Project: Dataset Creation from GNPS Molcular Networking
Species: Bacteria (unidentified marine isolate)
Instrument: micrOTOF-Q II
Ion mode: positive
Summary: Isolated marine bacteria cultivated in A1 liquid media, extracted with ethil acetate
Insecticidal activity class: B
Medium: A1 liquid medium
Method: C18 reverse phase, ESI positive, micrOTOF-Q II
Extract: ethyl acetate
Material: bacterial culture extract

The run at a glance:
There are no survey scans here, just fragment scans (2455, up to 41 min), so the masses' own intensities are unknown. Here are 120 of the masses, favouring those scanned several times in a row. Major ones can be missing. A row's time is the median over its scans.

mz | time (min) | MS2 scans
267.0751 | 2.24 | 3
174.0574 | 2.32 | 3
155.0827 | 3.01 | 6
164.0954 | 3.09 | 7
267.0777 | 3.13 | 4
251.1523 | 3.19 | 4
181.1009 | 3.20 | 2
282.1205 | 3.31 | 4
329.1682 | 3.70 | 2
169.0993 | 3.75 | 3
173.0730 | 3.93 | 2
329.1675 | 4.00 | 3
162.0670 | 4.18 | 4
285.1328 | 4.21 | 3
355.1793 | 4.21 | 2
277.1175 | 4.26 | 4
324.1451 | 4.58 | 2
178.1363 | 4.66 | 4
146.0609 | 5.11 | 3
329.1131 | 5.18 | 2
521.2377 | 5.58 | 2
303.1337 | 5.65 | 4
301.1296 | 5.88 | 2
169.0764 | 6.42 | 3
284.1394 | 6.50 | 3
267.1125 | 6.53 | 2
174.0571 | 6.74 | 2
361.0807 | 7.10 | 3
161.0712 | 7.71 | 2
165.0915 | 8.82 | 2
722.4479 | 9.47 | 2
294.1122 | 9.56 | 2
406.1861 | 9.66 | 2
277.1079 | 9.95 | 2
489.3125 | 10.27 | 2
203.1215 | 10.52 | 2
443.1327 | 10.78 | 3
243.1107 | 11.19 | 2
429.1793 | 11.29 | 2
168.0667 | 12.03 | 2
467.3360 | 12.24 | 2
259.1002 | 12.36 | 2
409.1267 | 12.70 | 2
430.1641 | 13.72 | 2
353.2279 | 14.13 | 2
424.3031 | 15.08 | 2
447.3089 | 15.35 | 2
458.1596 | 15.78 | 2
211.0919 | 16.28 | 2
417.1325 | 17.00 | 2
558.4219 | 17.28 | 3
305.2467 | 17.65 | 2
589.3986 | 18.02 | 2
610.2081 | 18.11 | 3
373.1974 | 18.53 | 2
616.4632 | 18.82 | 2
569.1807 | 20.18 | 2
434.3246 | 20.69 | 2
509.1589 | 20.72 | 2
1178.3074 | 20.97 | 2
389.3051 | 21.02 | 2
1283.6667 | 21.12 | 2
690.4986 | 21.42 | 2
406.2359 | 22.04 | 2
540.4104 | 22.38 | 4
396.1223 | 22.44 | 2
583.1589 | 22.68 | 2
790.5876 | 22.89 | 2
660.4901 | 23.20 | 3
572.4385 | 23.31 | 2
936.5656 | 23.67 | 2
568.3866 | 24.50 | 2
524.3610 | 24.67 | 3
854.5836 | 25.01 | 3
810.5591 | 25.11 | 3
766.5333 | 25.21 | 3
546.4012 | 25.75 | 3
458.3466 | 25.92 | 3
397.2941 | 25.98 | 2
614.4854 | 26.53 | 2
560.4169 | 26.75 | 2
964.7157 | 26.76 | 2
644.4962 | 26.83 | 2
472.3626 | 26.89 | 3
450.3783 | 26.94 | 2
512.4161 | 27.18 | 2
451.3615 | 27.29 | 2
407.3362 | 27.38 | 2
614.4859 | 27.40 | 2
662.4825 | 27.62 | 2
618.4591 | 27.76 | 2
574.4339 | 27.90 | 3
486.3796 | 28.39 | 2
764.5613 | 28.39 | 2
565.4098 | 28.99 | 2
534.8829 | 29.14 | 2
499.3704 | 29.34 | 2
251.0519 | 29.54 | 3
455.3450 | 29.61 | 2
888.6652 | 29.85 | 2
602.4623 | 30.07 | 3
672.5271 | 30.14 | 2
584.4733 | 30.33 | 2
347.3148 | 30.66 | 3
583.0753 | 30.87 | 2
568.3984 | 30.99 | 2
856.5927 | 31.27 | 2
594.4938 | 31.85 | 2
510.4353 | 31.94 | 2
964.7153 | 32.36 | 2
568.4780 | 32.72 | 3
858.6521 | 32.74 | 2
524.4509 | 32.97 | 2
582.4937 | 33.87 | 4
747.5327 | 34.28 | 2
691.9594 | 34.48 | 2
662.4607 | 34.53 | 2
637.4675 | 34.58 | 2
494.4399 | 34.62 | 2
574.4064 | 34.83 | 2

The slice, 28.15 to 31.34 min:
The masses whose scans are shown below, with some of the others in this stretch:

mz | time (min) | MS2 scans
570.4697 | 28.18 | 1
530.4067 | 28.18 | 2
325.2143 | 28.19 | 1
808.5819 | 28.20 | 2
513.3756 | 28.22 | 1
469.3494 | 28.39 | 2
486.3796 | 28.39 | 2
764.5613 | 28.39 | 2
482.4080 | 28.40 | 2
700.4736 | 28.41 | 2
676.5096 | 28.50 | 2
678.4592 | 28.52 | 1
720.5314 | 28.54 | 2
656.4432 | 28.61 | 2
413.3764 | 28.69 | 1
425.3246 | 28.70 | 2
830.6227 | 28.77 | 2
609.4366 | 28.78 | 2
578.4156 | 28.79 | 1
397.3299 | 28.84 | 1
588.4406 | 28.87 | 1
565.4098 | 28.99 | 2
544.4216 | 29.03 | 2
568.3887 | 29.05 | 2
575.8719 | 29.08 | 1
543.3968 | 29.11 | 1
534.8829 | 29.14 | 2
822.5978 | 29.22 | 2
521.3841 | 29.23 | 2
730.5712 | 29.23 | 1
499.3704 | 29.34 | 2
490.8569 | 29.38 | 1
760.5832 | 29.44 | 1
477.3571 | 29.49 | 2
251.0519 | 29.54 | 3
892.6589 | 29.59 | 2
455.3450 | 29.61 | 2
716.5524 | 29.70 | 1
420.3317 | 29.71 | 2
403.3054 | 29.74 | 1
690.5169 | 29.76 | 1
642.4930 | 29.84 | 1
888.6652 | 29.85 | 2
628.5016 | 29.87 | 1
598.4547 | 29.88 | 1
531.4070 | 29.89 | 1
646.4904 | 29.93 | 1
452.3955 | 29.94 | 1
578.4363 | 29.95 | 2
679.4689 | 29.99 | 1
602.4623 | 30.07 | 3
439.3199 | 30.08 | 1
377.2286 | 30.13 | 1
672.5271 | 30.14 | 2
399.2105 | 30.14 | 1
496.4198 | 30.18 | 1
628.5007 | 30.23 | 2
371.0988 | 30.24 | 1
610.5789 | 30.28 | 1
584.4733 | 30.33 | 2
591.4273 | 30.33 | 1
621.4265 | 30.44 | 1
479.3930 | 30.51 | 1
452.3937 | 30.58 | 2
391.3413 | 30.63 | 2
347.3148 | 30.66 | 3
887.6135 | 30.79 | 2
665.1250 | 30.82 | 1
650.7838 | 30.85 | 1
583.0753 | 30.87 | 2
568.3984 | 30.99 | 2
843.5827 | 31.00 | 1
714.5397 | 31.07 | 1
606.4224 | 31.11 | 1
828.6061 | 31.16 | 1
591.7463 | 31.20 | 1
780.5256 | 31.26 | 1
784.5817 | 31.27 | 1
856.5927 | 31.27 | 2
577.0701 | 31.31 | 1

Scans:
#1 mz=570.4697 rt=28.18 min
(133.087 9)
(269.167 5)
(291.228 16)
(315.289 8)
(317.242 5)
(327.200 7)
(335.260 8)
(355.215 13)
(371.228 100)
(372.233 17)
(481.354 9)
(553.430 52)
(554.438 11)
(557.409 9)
Ranked ion formulas (unconfirmed): C33H64NO6+, score 0.18. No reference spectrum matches.

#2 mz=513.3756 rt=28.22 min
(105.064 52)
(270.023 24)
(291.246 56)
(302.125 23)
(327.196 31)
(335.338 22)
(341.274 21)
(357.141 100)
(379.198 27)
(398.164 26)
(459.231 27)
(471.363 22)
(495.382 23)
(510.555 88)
Tentative composition C29H53O7+. This ion alone may not settle the call. Some main peaks are unassigned, so the spectrum may be mixed.

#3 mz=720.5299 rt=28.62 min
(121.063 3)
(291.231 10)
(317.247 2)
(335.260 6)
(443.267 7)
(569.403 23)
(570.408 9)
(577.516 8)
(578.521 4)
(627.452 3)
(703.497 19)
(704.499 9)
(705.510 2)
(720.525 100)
Losses from the precursor: NH3 to 703.497. Ranked ion formulas (unconfirmed): C42H75NO6P+, score 0.11. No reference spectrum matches.

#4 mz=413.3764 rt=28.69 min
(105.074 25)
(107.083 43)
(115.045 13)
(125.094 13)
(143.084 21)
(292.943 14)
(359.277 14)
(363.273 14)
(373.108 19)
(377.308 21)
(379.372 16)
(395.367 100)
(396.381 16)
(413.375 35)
Ranked ion formulas (unconfirmed): C29H49O+, score 0.56. Assuming C29H49O+: fragments: 395.367 C29H47+, 143.084 C11H11+, 125.094 C8H13O+, 107.083 C8H11+. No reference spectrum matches.

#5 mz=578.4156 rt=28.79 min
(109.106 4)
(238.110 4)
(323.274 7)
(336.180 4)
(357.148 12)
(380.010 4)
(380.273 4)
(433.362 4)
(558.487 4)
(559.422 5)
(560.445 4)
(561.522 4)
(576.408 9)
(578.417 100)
Formula: undetermined. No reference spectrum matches.

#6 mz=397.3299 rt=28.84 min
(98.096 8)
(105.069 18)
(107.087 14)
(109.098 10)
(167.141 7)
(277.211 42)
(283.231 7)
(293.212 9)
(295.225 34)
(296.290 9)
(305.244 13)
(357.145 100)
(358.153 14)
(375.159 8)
Low-mass fragments fit 107.087 C8H11+, 98.096 C6H12N+. Formula: undetermined. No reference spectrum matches.

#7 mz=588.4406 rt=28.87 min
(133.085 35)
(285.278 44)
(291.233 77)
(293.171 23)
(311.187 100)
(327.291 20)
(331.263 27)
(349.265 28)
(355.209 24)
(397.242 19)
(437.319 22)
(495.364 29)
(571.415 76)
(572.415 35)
Tentative composition C32H62NO8+. This scan alone may not settle the call.
Peak assignments: 572.415 C31H58NO8+ | 571.415 C32H59O8+ | 495.364 C29H51O6+ | 327.291 C20H39O3+ | 293.171 C17H25O4+ | 291.233 C19H31O2+ | 285.278 C18H37O2+

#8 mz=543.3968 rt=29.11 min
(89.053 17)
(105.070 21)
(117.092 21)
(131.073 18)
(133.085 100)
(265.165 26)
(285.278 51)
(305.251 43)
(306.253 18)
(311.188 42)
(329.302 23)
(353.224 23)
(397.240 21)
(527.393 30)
Low-mass fragments fit 117.092 C6H13O2+. Formula: undetermined. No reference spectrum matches.

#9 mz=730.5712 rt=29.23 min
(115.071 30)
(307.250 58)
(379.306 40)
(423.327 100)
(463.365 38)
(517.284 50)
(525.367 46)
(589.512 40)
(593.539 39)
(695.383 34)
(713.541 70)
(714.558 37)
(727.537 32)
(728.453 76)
Losses from the precursor: NH3 to 713.541. Formula: undetermined. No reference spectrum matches.

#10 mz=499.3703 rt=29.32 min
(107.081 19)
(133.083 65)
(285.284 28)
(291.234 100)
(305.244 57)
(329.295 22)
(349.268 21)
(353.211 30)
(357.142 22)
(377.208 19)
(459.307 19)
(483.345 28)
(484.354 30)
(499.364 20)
Formula: undetermined. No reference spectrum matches.

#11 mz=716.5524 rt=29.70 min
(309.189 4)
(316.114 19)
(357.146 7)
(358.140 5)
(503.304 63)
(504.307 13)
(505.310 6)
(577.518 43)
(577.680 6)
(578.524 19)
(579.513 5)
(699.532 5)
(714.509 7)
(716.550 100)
Ranked ion formulas (unconfirmed): C40H79NO7P+, score 0.14. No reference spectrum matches.

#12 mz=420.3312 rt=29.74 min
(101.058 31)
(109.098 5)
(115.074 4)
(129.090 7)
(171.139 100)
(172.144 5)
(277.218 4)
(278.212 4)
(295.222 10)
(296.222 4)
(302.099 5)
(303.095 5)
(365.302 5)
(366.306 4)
Tentative composition C22H46NO6+.
Peak assignments: 171.139 C10H19O2+ | 129.090 C7H13O2+ | 115.074 C6H11O2+ | 101.058 C5H9O2+

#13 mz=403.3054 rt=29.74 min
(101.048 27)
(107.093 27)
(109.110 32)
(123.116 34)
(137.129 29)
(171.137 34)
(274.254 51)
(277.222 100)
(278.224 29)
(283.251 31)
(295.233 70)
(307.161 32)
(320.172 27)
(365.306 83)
Formula: undetermined. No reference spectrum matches.

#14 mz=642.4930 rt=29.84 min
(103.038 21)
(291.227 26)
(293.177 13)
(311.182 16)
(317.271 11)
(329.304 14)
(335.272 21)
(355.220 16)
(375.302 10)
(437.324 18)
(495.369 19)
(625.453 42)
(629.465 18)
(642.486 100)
Low-mass fragments fit 103.038 C4H7O3+. Formula: undetermined. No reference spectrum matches.

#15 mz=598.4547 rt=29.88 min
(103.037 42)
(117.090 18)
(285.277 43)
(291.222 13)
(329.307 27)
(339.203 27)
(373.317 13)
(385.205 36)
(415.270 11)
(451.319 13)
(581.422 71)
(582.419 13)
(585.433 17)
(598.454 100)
Losses from the precursor: NH3 to 581.422. Low-mass fragments fit 103.037 C4H7O3+. Formula: undetermined. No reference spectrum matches.

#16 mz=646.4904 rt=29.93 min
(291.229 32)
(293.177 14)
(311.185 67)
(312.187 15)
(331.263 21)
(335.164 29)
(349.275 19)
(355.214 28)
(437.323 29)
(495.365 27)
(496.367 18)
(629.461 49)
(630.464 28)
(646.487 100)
Tentative composition C35H68NO9+.
Peak assignments: 646.487 precursor | 629.461 C35H65O9+ | 331.263 C22H35O2+ | 311.185 C17H27O5+ | 291.229 C19H31O2+

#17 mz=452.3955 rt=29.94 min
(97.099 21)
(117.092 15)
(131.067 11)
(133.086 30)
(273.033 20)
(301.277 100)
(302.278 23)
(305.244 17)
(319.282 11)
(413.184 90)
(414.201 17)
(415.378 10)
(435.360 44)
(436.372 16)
Low-mass fragments fit 117.092 C6H13O2+, 97.099 C7H13+. Formula: undetermined. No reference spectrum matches.

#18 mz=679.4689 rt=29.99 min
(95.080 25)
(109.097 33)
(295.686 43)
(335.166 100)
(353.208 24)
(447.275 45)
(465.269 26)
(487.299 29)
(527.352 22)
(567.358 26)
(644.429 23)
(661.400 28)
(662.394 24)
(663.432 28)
Losses from the precursor: H2O + NH3 to 644.429. Formula: undetermined. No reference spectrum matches.

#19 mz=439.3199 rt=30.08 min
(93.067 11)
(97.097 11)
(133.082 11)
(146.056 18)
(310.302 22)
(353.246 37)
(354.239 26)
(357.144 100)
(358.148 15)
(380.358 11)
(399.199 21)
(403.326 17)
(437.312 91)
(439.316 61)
Formula: undetermined. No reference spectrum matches.

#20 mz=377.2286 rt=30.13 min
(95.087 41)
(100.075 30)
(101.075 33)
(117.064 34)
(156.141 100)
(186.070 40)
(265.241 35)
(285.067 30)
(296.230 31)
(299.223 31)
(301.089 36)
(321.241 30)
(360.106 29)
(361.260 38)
Low-mass fragments fit 117.064 C4H9N2O2+. Formula: undetermined. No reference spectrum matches.

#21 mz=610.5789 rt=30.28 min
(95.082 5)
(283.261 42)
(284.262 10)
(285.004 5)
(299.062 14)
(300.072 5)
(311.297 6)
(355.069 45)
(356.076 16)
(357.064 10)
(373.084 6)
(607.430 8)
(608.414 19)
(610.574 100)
Tentative composition C38H76NO4+.

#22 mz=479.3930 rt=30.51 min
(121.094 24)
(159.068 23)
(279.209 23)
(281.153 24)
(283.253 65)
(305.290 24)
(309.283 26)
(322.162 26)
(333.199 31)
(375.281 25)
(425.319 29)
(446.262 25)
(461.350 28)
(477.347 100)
Tentative composition C26H55O7+. This ion alone may not settle the call. Some main peaks are unassigned, so the spectrum may be mixed.

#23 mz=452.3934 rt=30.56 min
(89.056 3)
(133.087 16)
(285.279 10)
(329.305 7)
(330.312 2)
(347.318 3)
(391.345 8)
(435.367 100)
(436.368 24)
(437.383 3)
Losses from the precursor: NH3 to 435.367. Ranked ion formulas (unconfirmed): C28H54NOS+, score 0.08. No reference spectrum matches.

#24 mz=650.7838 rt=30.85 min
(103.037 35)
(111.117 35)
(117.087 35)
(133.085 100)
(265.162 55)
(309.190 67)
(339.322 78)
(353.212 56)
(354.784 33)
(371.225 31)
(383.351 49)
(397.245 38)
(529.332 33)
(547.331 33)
Low-mass fragments fit 111.117 C8H15+, 103.037 C4H7O3+. Formula: undetermined. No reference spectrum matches.

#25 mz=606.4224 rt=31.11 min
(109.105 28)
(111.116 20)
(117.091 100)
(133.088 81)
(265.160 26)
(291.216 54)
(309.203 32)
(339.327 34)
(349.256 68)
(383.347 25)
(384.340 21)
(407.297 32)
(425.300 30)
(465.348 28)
Low-mass fragments fit 111.116 C8H15+. Formula: undetermined. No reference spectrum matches.

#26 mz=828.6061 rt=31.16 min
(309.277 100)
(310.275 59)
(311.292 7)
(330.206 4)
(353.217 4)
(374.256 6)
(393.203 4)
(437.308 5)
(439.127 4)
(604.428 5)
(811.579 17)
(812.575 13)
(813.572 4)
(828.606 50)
Tentative composition C42H86NO14+. This scan alone may not settle the call.
Peak assignments: 828.606 precursor | 812.575 C41H82NO14+ | 811.579 C42H83O14+ | 437.308 C22H45O8+ | 330.206 C20H28NO3+ | 311.292 C20H39O2+ | 310.275 C19H36NO2+ | 309.277 C20H37O2+

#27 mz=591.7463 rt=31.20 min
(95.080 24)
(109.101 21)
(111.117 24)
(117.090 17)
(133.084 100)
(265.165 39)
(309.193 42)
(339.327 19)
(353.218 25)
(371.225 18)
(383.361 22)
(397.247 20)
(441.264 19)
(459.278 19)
Low-mass fragments fit 111.117 C8H15+, 109.101 C8H13+. Formula: undetermined. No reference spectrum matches.

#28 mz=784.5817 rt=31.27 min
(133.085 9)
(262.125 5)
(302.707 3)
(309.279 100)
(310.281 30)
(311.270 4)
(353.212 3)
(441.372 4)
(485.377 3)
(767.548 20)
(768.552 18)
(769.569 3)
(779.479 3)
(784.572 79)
C40H82NO13+; most likely C40H78O13 as [M+NH4]+. No structure assigned.
Possible structures for C40H78O13 [M+NH4]+ (probability): CCCCCCCCC=CCCCCCCCC(=O)OCCOCCOCCOCCOCCOCCOCCOCCOCCOCCOCCO (in silico) 0.20 | something else 0.80
Peak assignments: 784.572 precursor | 767.548 C40H79O13+ | 309.279 C20H37O2+ | 262.125 C11H20NO6+ | 133.085 C6H13O3+

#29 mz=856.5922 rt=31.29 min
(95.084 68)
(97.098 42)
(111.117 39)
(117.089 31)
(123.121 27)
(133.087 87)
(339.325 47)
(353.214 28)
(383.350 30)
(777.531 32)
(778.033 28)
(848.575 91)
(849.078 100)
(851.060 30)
Low-mass fragments fit 111.117 C8H15+. Formula: undetermined. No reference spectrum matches.

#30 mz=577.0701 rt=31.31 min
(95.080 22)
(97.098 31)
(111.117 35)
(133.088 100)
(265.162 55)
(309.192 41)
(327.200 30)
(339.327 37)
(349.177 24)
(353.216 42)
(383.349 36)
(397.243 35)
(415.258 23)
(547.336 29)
Low-mass fragments fit 111.117 C8H15+. Formula: undetermined. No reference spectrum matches.

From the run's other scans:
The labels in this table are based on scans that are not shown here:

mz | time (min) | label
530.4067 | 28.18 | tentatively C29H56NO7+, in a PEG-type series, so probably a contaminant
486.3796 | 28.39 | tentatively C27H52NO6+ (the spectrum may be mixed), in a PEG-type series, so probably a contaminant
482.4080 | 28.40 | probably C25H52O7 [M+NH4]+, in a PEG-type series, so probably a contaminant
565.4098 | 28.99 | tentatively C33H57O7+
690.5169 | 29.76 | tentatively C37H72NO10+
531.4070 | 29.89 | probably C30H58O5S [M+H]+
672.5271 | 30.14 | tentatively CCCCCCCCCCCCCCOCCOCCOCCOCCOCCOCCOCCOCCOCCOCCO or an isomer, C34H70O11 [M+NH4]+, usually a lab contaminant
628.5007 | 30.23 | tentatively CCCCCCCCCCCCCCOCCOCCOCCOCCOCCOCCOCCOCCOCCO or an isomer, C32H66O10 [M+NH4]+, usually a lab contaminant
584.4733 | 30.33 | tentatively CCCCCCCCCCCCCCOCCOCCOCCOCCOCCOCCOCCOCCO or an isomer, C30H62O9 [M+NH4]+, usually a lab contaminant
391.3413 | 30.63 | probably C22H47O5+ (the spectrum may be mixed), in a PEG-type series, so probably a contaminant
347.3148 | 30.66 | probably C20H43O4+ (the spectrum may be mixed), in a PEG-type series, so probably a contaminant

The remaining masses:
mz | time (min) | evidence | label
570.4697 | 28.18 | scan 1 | unknown
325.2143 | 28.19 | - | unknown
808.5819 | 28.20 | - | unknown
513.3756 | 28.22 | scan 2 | tentatively C29H53O7+ (the spectrum may be mixed)
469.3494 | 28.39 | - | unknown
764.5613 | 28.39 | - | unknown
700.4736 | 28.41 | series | likely an ethoxylated polymer, one of a series 44.026 Da apart in neutral mass
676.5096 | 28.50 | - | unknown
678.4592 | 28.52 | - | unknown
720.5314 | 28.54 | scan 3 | unknown
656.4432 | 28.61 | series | likely an ethoxylated polymer, one of a series 44.026 Da apart in neutral mass
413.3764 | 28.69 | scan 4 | unknown
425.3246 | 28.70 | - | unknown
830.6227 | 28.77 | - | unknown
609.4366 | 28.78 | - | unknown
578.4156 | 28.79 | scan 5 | unknown
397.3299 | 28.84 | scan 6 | unknown
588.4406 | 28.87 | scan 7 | tentatively C32H62NO8+
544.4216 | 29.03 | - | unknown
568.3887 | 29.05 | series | likely an ethoxylated polymer, one of a series 44.026 Da apart in neutral mass
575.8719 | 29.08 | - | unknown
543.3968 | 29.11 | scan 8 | unknown
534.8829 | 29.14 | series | likely an ethoxylated polymer, one of a series 44.026 Da apart in neutral mass
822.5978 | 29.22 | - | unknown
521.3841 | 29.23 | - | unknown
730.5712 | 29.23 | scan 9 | unknown
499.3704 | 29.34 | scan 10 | unknown
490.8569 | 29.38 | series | likely an ethoxylated polymer, one of a series 44.026 Da apart in neutral mass
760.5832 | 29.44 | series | likely an ethoxylated polymer, one of a series 44.026 Da apart in neutral mass
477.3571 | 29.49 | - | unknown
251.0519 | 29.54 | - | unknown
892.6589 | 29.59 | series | likely an ethoxylated polymer, one of a series 44.026 Da apart in neutral mass
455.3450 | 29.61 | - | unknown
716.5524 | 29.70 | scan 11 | unknown
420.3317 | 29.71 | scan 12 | tentatively C22H46NO6+
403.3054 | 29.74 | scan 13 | unknown
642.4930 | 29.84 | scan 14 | unknown
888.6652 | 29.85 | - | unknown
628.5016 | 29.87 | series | likely an ethoxylated polymer, one of a series 44.026 Da apart in neutral mass
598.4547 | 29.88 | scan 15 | unknown
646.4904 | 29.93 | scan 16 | tentatively C35H68NO9+
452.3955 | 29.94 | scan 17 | unknown
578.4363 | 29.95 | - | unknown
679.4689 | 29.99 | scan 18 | unknown
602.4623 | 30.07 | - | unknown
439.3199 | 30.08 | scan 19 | unknown
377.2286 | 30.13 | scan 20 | unknown
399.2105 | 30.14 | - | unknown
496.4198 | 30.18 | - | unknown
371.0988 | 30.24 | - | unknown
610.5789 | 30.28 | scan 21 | tentatively C38H76NO4+
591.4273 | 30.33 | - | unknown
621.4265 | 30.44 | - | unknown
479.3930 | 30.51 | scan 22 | tentatively C26H55O7+ (the spectrum may be mixed), in a PEG-type series, so probably a contaminant
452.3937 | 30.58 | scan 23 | unknown
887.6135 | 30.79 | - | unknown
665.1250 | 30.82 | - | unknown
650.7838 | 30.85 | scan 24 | unknown
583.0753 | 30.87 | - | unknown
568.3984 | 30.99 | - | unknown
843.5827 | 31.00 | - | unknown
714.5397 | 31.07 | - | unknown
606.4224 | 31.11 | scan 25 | unknown
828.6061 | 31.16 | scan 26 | tentatively C42H86NO14+
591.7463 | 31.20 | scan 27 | unknown
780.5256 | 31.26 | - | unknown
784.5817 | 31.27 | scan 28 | probably C40H78O13 [M+NH4]+
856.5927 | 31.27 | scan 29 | unknown
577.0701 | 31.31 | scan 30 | unknown